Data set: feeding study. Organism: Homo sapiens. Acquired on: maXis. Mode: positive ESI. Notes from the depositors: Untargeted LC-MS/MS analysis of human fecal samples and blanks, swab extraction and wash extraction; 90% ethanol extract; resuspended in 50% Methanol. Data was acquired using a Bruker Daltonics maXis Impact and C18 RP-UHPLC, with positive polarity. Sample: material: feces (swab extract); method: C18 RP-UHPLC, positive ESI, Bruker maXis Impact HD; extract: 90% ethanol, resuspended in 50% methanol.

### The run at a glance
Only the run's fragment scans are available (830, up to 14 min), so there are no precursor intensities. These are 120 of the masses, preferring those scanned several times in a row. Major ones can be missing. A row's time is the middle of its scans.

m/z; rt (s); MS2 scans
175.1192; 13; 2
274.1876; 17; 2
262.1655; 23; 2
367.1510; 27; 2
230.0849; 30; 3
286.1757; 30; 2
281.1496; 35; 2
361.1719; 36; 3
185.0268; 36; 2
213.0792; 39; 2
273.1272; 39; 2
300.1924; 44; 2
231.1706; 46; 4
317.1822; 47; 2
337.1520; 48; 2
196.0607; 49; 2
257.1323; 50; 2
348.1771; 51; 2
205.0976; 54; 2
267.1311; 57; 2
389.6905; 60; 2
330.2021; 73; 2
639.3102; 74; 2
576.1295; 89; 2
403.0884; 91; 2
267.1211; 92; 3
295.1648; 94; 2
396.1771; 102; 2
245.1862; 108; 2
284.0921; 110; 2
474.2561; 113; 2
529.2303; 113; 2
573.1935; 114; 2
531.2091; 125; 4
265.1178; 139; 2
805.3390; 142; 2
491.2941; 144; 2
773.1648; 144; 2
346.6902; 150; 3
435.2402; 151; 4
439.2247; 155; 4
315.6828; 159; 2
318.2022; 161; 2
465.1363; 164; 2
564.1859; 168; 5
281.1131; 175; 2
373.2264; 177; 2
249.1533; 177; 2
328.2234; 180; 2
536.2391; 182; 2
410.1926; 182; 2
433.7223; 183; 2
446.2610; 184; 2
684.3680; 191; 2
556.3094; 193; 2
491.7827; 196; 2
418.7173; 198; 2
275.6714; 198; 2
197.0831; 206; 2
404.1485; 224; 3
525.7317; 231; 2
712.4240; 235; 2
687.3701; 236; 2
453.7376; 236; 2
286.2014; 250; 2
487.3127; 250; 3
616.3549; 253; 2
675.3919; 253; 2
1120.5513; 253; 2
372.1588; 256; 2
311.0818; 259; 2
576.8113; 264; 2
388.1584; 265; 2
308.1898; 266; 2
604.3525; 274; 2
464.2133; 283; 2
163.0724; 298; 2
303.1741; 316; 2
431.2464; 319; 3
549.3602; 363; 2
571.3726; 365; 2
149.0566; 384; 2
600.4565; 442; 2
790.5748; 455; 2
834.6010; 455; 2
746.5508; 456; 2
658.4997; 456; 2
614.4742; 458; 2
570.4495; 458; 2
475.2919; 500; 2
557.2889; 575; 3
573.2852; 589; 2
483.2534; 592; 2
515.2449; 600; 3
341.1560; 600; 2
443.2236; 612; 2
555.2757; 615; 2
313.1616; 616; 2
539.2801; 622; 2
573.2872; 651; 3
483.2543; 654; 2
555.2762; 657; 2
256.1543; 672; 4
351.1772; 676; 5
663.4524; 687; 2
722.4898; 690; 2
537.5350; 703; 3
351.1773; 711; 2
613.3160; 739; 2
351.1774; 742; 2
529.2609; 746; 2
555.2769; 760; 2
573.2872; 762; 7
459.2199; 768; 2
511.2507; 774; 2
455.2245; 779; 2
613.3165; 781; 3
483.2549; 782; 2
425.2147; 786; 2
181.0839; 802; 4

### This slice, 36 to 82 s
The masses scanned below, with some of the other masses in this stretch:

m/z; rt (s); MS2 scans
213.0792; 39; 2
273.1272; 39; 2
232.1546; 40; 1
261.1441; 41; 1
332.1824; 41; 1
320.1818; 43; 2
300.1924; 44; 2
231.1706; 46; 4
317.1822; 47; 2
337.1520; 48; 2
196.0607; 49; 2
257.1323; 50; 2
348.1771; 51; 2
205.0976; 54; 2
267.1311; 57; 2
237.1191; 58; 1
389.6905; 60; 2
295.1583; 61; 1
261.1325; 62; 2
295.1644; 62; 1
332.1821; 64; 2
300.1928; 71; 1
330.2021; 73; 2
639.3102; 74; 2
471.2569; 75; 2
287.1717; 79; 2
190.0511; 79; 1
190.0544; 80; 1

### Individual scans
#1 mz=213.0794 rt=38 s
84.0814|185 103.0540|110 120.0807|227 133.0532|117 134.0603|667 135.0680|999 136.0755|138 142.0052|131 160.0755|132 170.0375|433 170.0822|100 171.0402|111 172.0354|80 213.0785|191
C10H14ClN2O+; most likely C10H13ClN2O as [M+H]+. No structure assigned.
Structure candidates for C10H13ClN2O [M+H]+, most likely first:
2-chloro-4-piperazin-1-ylphenol, Oc1ccc(N2CCNCC2)cc1Cl 45%
3-chloro-4-piperazin-1-ylphenol, Oc1ccc(N2CCNCC2)c(Cl)c1 5%
something else 50%
Peaks:
84.0814 C5H10N+
103.0540 C8H7+
120.0807 C8H10N+ loss of C2H4ClNO
133.0532 C5H10ClN2+ loss of C5H4O
134.0603 C8H8NO+ loss of C2H6ClN
136.0755 C8H10NO+ loss of C2H4ClN
142.0052 C6H5ClNO+ loss of C4H9N
170.0375 C8H9ClNO+ loss of C2H5N
213.0785 C10H14ClN2O+ (precursor)

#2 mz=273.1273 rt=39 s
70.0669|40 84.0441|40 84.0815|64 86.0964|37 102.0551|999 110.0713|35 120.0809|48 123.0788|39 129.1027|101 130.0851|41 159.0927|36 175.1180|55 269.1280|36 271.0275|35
Best ion formula, uncertain: C12H21N2O3S+.
Peaks:
84.0441 C4H6NO+
84.0815 C5H10N+
102.0551 C4H8NO2+
120.0809 C8H10N+
129.1027 C6H13N2O+

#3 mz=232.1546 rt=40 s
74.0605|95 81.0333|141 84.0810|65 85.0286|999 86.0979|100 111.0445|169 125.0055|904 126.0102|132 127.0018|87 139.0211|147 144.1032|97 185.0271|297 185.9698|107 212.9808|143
Best ion formula, uncertain: C11H22NO4+. Some main peaks are unassigned, so the spectrum may be mixed.

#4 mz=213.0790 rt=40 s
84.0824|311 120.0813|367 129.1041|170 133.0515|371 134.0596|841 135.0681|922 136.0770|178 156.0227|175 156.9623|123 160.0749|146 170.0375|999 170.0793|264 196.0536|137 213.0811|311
C10H14ClN2O+; most likely C10H13ClN2O as [M+H]+. No structure assigned.

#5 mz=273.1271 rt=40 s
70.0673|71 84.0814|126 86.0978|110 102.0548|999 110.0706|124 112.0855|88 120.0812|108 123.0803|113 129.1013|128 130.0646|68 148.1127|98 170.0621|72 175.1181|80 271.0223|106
Best ion formula, uncertain: C12H21N2O3S+.
Peaks:
84.0814 C5H10N+
102.0548 C4H8NO2+
120.0812 C8H10N+
129.1013 C6H13N2O+
130.0646 C9H8N+
148.1127 C10H14N+

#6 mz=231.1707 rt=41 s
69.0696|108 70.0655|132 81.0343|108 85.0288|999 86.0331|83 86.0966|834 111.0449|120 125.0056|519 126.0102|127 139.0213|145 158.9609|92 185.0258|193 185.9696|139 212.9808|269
Best ion formula, uncertain: C11H23N2O3+.
Peaks:
69.0696 C5H9+
70.0655 C4H8N+
81.0343 C5H5O+
85.0288 C4H5O2+
86.0966 C5H12N+
111.0449 C6H7O2+

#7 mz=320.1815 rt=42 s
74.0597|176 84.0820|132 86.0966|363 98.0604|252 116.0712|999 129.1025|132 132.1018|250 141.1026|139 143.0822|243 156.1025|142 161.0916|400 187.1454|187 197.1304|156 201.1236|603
C13H26N3O6+; most likely C13H25N3O6 as [M+H]+. No structure assigned.
Structure candidates for C13H25N3O6 [M+H]+, most likely first:
Ser-Thr-Ile, CCC(C)C(NC(=O)C(NC(=O)C(N)CO)C(C)O)C(=O)O 14%
Ser-Thr-Leu, CC(C)CC(NC(=O)C(NC(=O)C(N)CO)C(C)O)C(=O)O 10%
something else 76%
Peaks:
74.0597 C3H8NO+
86.0966 C5H12N+
98.0604 C5H8NO+
116.0712 C5H10NO2+
129.1025 C6H13N2O+
132.1018 C6H14NO2+
141.1026 C7H13N2O+
143.0822 C6H11N2O2+
156.1025 C8H14NO2+
161.0916 C6H13N2O3+
187.1454 C9H19N2O2+
201.1236 C9H17N2O3+

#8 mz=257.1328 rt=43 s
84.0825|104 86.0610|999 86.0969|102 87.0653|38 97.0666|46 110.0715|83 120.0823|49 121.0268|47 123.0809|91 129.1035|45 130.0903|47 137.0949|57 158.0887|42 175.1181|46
Fragments with one fitting formula: 86.0969 C5H12N+, 86.0610 C4H8NO+. Formula: undetermined. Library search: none.

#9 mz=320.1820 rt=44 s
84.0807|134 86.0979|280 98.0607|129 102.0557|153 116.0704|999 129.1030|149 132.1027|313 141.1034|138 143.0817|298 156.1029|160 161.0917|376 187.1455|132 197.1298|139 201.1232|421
C13H26N3O6+; most likely C13H25N3O6 as [M+H]+. No structure assigned.
Structure candidates for C13H25N3O6 [M+H]+, most likely first:
Ser-Thr-Ile, CCC(C)C(NC(=O)C(NC(=O)C(N)CO)C(C)O)C(=O)O 14%
Ser-Thr-Leu, CC(C)CC(NC(=O)C(NC(=O)C(N)CO)C(C)O)C(=O)O 10%
something else 76%
Peaks:
84.0807 C5H10N+
98.0607 C5H8NO+
102.0557 C4H8NO2+
116.0704 C5H10NO2+
129.1030 C6H13N2O+
132.1027 C6H14NO2+
141.1034 C7H13N2O+
143.0817 C6H11N2O2+
156.1029 C8H14NO2+
161.0917 C6H13N2O3+
197.1298 C10H17N2O2+
201.1232 C9H17N2O3+

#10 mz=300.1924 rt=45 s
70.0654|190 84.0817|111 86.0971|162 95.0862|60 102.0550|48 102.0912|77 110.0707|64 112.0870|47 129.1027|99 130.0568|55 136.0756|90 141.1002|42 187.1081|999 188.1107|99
C14H26N3O4+; most likely C14H25N3O4 as [M+H]+. No structure assigned.
Structure candidates for C14H25N3O4 [M+H]+, most likely first:
Ile-Pro-Ala, CCC(C)C(N)C(=O)N1CCCC1C(=O)NC(C)C(=O)O 6%
Leu-Pro-Ala, CC(C)CC(N)C(=O)N1CCCC1C(=O)NC(C)C(=O)O 4%
something else 90%
Peaks:
70.0654 C4H8N+
84.0817 C5H10N+
86.0971 C5H12N+
95.0862 C7H11+
102.0550 C4H8NO2+
102.0912 C5H12NO+
110.0707 C5H8N3+
112.0870 C5H10N3+
129.1027 C6H13N2O+
136.0756 C8H10NO+
187.1081 C8H15N2O3+

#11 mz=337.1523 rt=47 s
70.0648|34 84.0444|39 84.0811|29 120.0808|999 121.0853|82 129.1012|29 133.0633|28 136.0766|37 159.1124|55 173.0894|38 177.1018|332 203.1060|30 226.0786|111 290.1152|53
[M+H]+ of C15H20N4O5; a weak lead is NCC(=O)NC(Cc1ccccc1)C(=O)NCC(=O)NCC(=O)O or something close to it.
Peaks:
120.0808 C8H10N+
159.1124 C7H15N2O2+
177.1018 C10H13N2O+
290.1152 C14H16N3O4+ loss of CH5NO

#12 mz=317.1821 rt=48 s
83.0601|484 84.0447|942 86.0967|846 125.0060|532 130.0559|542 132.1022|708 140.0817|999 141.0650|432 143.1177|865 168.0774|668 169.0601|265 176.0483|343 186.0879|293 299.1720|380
C13H25N4O5+; most likely C13H24N4O5 as [M+H]+. No structure assigned.
Structure candidates for C13H24N4O5 [M+H]+, most likely first:
Gln-Gly-Leu, CC(C)CC(NC(=O)CNC(=O)C(N)CCC(N)=O)C(=O)O 5%
Gln-Gly-Ile, CCC(C)C(NC(=O)CNC(=O)C(N)CCC(N)=O)C(=O)O 4%
CC(C)CC(NC(=O)CNC(=O)CNC(=O)C(C)N)C(=O)O 4%
something else 87%
Peaks:
83.0601 C4H7N2+
84.0447 C4H6NO+
86.0967 C5H12N+
132.1022 C6H14NO2+
140.0817 C6H10N3O+
141.0650 C6H9N2O2+
143.1177 C7H15N2O+
168.0774 C7H10N3O2+
169.0601 C7H9N2O3+
186.0879 C7H12N3O3+
299.1720 C13H23N4O4+ loss of H2O

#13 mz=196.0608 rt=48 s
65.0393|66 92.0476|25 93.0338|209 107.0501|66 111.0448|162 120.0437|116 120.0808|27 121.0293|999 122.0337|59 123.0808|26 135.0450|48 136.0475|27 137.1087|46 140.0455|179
Tentatively m-Hydroxyhippuric acid, O=C(O)CNC(=O)c1cccc(O)c1 (C9H9NO4, [M+H]+).
Structure candidates for C9H9NO4 [M+H]+, most likely first:
m-Hydroxyhippuric acid, O=C(O)CNC(=O)c1cccc(O)c1 52%
Salicyluric acid, O=C(O)CNC(=O)c1ccccc1O 6%
4-Hydroxyhippuric acid, O=C(O)CNC(=O)c1ccc(O)cc1 3%
something else 39%
Peaks:
65.0393 C5H5+
93.0338 C6H5O+
107.0501 C7H7O+ loss of C2H3NO3
111.0448 C6H7O2+ loss of C3H3NO2
120.0437 C7H6NO+ loss of C2H4O3
121.0293 C7H5O2+ loss of C2H5NO2
135.0450 C8H7O2+ loss of CH3NO2

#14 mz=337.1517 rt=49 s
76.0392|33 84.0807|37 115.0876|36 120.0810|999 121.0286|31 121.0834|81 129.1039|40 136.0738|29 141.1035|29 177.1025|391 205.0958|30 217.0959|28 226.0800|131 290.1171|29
[M+H]+ of C15H20N4O5; a weak lead is NCC(=O)NC(Cc1ccccc1)C(=O)NCC(=O)NCC(=O)O or something close to it.
Peaks:
120.0810 C8H10N+
177.1025 C10H13N2O+

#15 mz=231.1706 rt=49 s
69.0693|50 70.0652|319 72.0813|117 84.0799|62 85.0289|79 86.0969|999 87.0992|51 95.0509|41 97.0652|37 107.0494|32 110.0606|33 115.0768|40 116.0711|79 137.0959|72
[M+H]+ of C11H22N2O3; a weak lead is H-Ile-Val-OH, CCC(C)C(N)C(=O)NC(C(=O)O)C(C)C or something close to it. Class: Carboxylic acids and derivatives.
Structure candidates for C11H22N2O3 [M+H]+, most likely first:
H-Ile-Val-OH, CCC(C)C(N)C(=O)NC(C(=O)O)C(C)C 11%
Leucylvaline, CC(C)CC(N)C(=O)NC(C(=O)O)C(C)C 9%
something else 80%
Peaks:
69.0693 C5H9+
70.0652 C4H8N+
72.0813 C4H10N+
84.0799 C5H10N+
85.0289 C4H5O2+
86.0969 C5H12N+
116.0711 C5H10NO2+
137.0959 C9H13O+

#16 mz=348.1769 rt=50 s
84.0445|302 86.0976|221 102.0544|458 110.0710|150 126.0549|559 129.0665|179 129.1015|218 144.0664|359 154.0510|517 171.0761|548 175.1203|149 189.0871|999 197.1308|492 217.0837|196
C14H26N3O7+; most likely C14H25N3O7 as [M+H]+. No structure assigned.
Structure candidates for C14H25N3O7 [M+H]+, most likely first:
Ser-Glu-Leu, CC(C)CC(NC(=O)C(CCC(=O)O)NC(=O)C(N)CO)C(=O)O 12%
Ser-Glu-Ile, CCC(C)C(NC(=O)C(CCC(=O)O)NC(=O)C(N)CO)C(=O)O 10%
something else 78%
Peaks:
84.0445 C4H6NO+
102.0544 C4H8NO2+
110.0710 C5H8N3+
126.0549 C6H8NO2+
129.0665 C5H9N2O2+
129.1015 C6H13N2O+
144.0664 C6H10NO3+
154.0510 C7H8NO3+
171.0761 C7H11N2O3+
189.0871 C7H13N2O4+
217.0837 C11H11N3O2+•

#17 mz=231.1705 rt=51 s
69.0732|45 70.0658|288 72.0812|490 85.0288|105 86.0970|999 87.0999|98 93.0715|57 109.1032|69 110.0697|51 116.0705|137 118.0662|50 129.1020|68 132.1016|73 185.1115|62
[M+H]+ of C11H22N2O3; a weak lead is H-Ile-Val-OH, CCC(C)C(N)C(=O)NC(C(=O)O)C(C)C or something close to it.
Structure candidates for C11H22N2O3 [M+H]+, most likely first:
H-Ile-Val-OH, CCC(C)C(N)C(=O)NC(C(=O)O)C(C)C 11%
Leucylvaline, CC(C)CC(N)C(=O)NC(C(=O)O)C(C)C 9%
something else 80%
Peaks:
70.0658 C4H8N+
72.0812 C4H10N+
85.0288 C4H5O2+
86.0970 C5H12N+
116.0705 C5H10NO2+
118.0662 C8H8N+
129.1020 C6H13N2O+
132.1016 C6H14NO2+ loss of C5H9NO

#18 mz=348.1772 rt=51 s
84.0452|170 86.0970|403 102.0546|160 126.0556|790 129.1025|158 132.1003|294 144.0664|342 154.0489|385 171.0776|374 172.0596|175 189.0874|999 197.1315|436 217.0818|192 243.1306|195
C14H26N3O7+; most likely C14H25N3O7 as [M+H]+. No structure assigned.
Structure candidates for C14H25N3O7 [M+H]+, most likely first:
Ser-Glu-Leu, CC(C)CC(NC(=O)C(CCC(=O)O)NC(=O)C(N)CO)C(=O)O 12%
Ser-Glu-Ile, CCC(C)C(NC(=O)C(CCC(=O)O)NC(=O)C(N)CO)C(=O)O 10%
something else 78%
Peaks:
84.0452 C4H6NO+
86.0970 C5H12N+
102.0546 C4H8NO2+
126.0556 C6H8NO2+
129.1025 C6H13N2O+
144.0664 C6H10NO3+
154.0489 C7H8NO3+
171.0776 C7H11N2O3+
172.0596 C7H10NO4+
189.0874 C7H13N2O4+
217.0818 C8H13N2O5+

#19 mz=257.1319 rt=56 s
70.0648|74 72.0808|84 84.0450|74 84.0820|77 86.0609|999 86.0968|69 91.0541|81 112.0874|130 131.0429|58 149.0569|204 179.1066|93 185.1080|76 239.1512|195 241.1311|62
Fragments with one fitting formula: 91.0541 C7H7+, 86.0968 C5H12N+, 86.0609 C4H8NO+, 84.0450 C4H6NO+, 72.0808 C4H10N+, 70.0648 C4H8N+. Formula candidates: C12H21N2O2S+ 0.24. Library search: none.

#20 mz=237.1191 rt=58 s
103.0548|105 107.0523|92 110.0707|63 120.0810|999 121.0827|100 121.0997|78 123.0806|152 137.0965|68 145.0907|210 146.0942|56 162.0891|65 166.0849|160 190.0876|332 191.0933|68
Formula: undetermined. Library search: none.

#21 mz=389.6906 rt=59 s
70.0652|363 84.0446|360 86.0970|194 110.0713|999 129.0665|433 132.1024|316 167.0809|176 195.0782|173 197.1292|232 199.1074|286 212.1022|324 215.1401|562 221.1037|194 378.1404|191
Fragments with one fitting formula: 132.1024 C6H14NO2+, 86.0970 C5H12N+, 84.0446 C4H6NO+, 70.0652 C4H8N+. Often a marker: 86.0970 (leucine or isoleucine immonium), 84.0446 (glutamate or glutamine fragment), 70.0652 (proline immonium); isomers are possible. Formula: undetermined. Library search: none.

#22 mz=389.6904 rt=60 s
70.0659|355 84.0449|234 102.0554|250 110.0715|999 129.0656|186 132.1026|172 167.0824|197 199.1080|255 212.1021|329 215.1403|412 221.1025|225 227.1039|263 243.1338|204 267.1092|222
Fragments with one fitting formula: 132.1026 C6H14NO2+, 129.0656 C5H9N2O2+, 102.0554 C4H8NO2+, 84.0449 C4H6NO+, 70.0659 C4H8N+. Often a marker: 84.0449 (glutamate or glutamine fragment), 70.0659 (proline immonium); isomers are possible. Formula: undetermined. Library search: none.

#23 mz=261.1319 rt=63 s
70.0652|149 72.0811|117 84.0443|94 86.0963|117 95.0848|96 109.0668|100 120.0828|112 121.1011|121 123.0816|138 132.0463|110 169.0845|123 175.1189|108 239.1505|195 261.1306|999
Fragments with one fitting formula: 121.1011 C9H13+, 86.0963 C5H12N+, 84.0443 C4H6NO+, 72.0811 C4H10N+, 70.0652 C4H8N+. Often a marker: 86.0963 (leucine or isoleucine immonium), 84.0443 (glutamate or glutamine fragment), 70.0652 (proline immonium); isomers are possible. Formula: undetermined. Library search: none.

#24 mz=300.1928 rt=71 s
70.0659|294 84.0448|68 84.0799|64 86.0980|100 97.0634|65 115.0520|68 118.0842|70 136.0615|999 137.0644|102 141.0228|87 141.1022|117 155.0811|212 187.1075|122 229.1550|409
Best ion formula, uncertain: C14H26N3O4+.
Structure candidates for C14H25N3O4 [M+H]+, most likely first:
Ala-Pro-Ile, CCC(C)C(NC(=O)C1CCCN1C(=O)C(C)N)C(=O)O 7%
Ala-Pro-Leu, CC(C)CC(NC(=O)C1CCCN1C(=O)C(C)N)C(=O)O 4%
something else 89%
Peaks:
70.0659 C4H8N+
84.0448 C4H6NO+
84.0799 C5H10N+
136.0615 C4H10NO4+
141.1022 C7H13N2O+
155.0811 C7H11N2O2+
187.1075 C8H15N2O3+
229.1550 C11H21N2O3+ loss of C3H5NO

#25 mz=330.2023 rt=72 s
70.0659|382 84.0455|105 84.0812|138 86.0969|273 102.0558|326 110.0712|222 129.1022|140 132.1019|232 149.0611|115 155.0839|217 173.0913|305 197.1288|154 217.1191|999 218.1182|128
C15H28N3O5+; most likely C15H27N3O5 as [M+H]+. No structure assigned.
Structure candidates for C15H27N3O5 [M+H]+, most likely first:
Ile-Pro-Thr, CCC(C)C(N)C(=O)N1CCCC1C(=O)NC(C(=O)O)C(C)O 8%
Leu-Thr-Pro, CC(C)CC(N)C(=O)NC(C(=O)N1CCCC1C(=O)O)C(C)O 4%
something else 88%
Peaks:
70.0659 C4H8N+
84.0455 C4H6NO+
84.0812 C5H10N+
86.0969 C5H12N+
102.0558 C4H8NO2+
110.0712 C5H8N3+
129.1022 C6H13N2O+
132.1019 C6H14NO2+
173.0913 C7H13N2O3+
197.1288 C10H17N2O2+
217.1191 C9H17N2O4+
218.1182 C13H16NO2+

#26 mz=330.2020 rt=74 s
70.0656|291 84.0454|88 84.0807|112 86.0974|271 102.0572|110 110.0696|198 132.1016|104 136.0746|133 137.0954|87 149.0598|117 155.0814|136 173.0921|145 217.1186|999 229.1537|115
Best ion formula, uncertain: C15H28N3O5+.
Structure candidates for C15H27N3O5 [M+H]+, most likely first:
Ile-Pro-Thr, CCC(C)C(N)C(=O)N1CCCC1C(=O)NC(C(=O)O)C(C)O 20%
Leu-Pro-Thr, CC(C)CC(N)C(=O)N1CCCC1C(=O)NC(C(=O)O)C(C)O 8%
Leu-Thr-Pro, CC(C)CC(N)C(=O)NC(C(=O)N1CCCC1C(=O)O)C(C)O 6%
something else 66%
Peaks:
70.0656 C4H8N+
84.0454 C4H6NO+
84.0807 C5H10N+
86.0974 C5H12N+
132.1016 C6H14NO2+
136.0746 C8H10NO+
137.0954 C9H13O+
149.0598 C9H9O2+
155.0814 C7H11N2O2+
173.0921 C7H13N2O3+
217.1186 C9H17N2O4+
229.1537 C11H21N2O3+

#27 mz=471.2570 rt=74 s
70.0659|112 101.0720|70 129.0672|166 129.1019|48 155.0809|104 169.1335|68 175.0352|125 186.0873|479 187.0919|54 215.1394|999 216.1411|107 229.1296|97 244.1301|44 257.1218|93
Best ion formula, uncertain: C20H35N6O7+. This spectrum alone may not be enough to confirm it.
Peaks:
70.0659 C4H8N+
101.0720 C4H9N2O+
129.1019 C6H13N2O+
155.0809 C7H11N2O2+
169.1335 C9H17N2O+
186.0873 C7H12N3O3+
215.1394 C10H19N2O3+
229.1296 C9H17N4O3+
244.1301 C10H18N3O4+

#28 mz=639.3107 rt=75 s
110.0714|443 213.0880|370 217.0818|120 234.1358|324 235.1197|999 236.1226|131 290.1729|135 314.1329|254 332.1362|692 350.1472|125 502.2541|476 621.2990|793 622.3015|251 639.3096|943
Losses from the precursor: H2O to 621.2990. Formula: undetermined. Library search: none.

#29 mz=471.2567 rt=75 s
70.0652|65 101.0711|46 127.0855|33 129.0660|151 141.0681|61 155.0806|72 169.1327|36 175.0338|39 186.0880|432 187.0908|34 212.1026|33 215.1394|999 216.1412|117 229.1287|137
Best ion formula, uncertain: C20H35N6O7+. This spectrum alone may not be enough to confirm it.
Peaks:
70.0652 C4H8N+
101.0711 C4H9N2O+
129.0660 C5H9N2O2+
186.0880 C7H12N3O3+
215.1394 C10H19N2O3+
229.1287 C9H17N4O3+

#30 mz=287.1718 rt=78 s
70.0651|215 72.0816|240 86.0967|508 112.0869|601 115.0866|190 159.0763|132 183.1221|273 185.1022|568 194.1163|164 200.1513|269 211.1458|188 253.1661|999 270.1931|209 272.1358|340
Fragments with one fitting formula: 159.0763 C6H11N2O3+, 115.0866 C5H11N2O+, 86.0967 C5H12N+, 72.0816 C4H10N+, 70.0651 C4H8N+. Often a marker: 86.0967 (leucine or isoleucine immonium), 70.0651 (proline immonium); isomers are possible. Formula candidates: C12H23N4O4+ 0.15. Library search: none.

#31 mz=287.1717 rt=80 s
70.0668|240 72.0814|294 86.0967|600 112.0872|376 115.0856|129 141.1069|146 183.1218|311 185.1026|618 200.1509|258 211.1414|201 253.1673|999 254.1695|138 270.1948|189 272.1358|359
Fragments with one fitting formula: 115.0856 C5H11N2O+, 86.0967 C5H12N+, 72.0814 C4H10N+. Often a marker: 86.0967 (leucine or isoleucine immonium); isomers are possible. Formula candidates: C12H23N4O4+ 0.21. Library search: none.

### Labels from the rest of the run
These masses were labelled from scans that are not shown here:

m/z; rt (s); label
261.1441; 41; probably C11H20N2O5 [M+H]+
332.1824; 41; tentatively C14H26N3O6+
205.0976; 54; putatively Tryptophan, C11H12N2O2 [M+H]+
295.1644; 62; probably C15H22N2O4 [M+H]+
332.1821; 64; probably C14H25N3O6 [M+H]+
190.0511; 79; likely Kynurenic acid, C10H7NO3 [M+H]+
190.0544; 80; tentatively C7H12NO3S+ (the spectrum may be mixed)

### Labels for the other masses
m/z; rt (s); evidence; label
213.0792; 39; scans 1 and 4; probably C10H13ClN2O [M+H]+
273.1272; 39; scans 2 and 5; tentatively C12H21N2O3S+
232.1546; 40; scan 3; tentatively C11H22NO4+ (the spectrum may be mixed)
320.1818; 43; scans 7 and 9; probably C13H25N3O6 [M+H]+
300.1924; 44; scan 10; probably C14H25N3O4 [M+H]+
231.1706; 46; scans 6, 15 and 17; tentatively H-Ile-Val-OH or an isomer, C11H22N2O3 [M+H]+
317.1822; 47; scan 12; probably C13H24N4O5 [M+H]+
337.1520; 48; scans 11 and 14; tentatively NCC(=O)NC(Cc1ccccc1)C(=O)NCC(=O)NCC(=O)O or an isomer, C15H20N4O5 [M+H]+
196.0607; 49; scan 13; tentatively m-Hydroxyhippuric acid, C9H9NO4 [M+H]+
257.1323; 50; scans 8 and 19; unassigned
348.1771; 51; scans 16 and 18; probably C14H25N3O7 [M+H]+
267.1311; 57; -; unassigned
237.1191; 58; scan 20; unassigned
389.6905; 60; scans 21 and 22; unassigned
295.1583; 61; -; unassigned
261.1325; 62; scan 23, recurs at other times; unassigned (perhaps background, or a peak's tail)
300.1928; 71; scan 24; tentatively C14H26N3O4+
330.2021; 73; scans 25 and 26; probably C15H27N3O5 [M+H]+
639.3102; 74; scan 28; unassigned
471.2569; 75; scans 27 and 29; tentatively C20H35N6O7+
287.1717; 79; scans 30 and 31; unassigned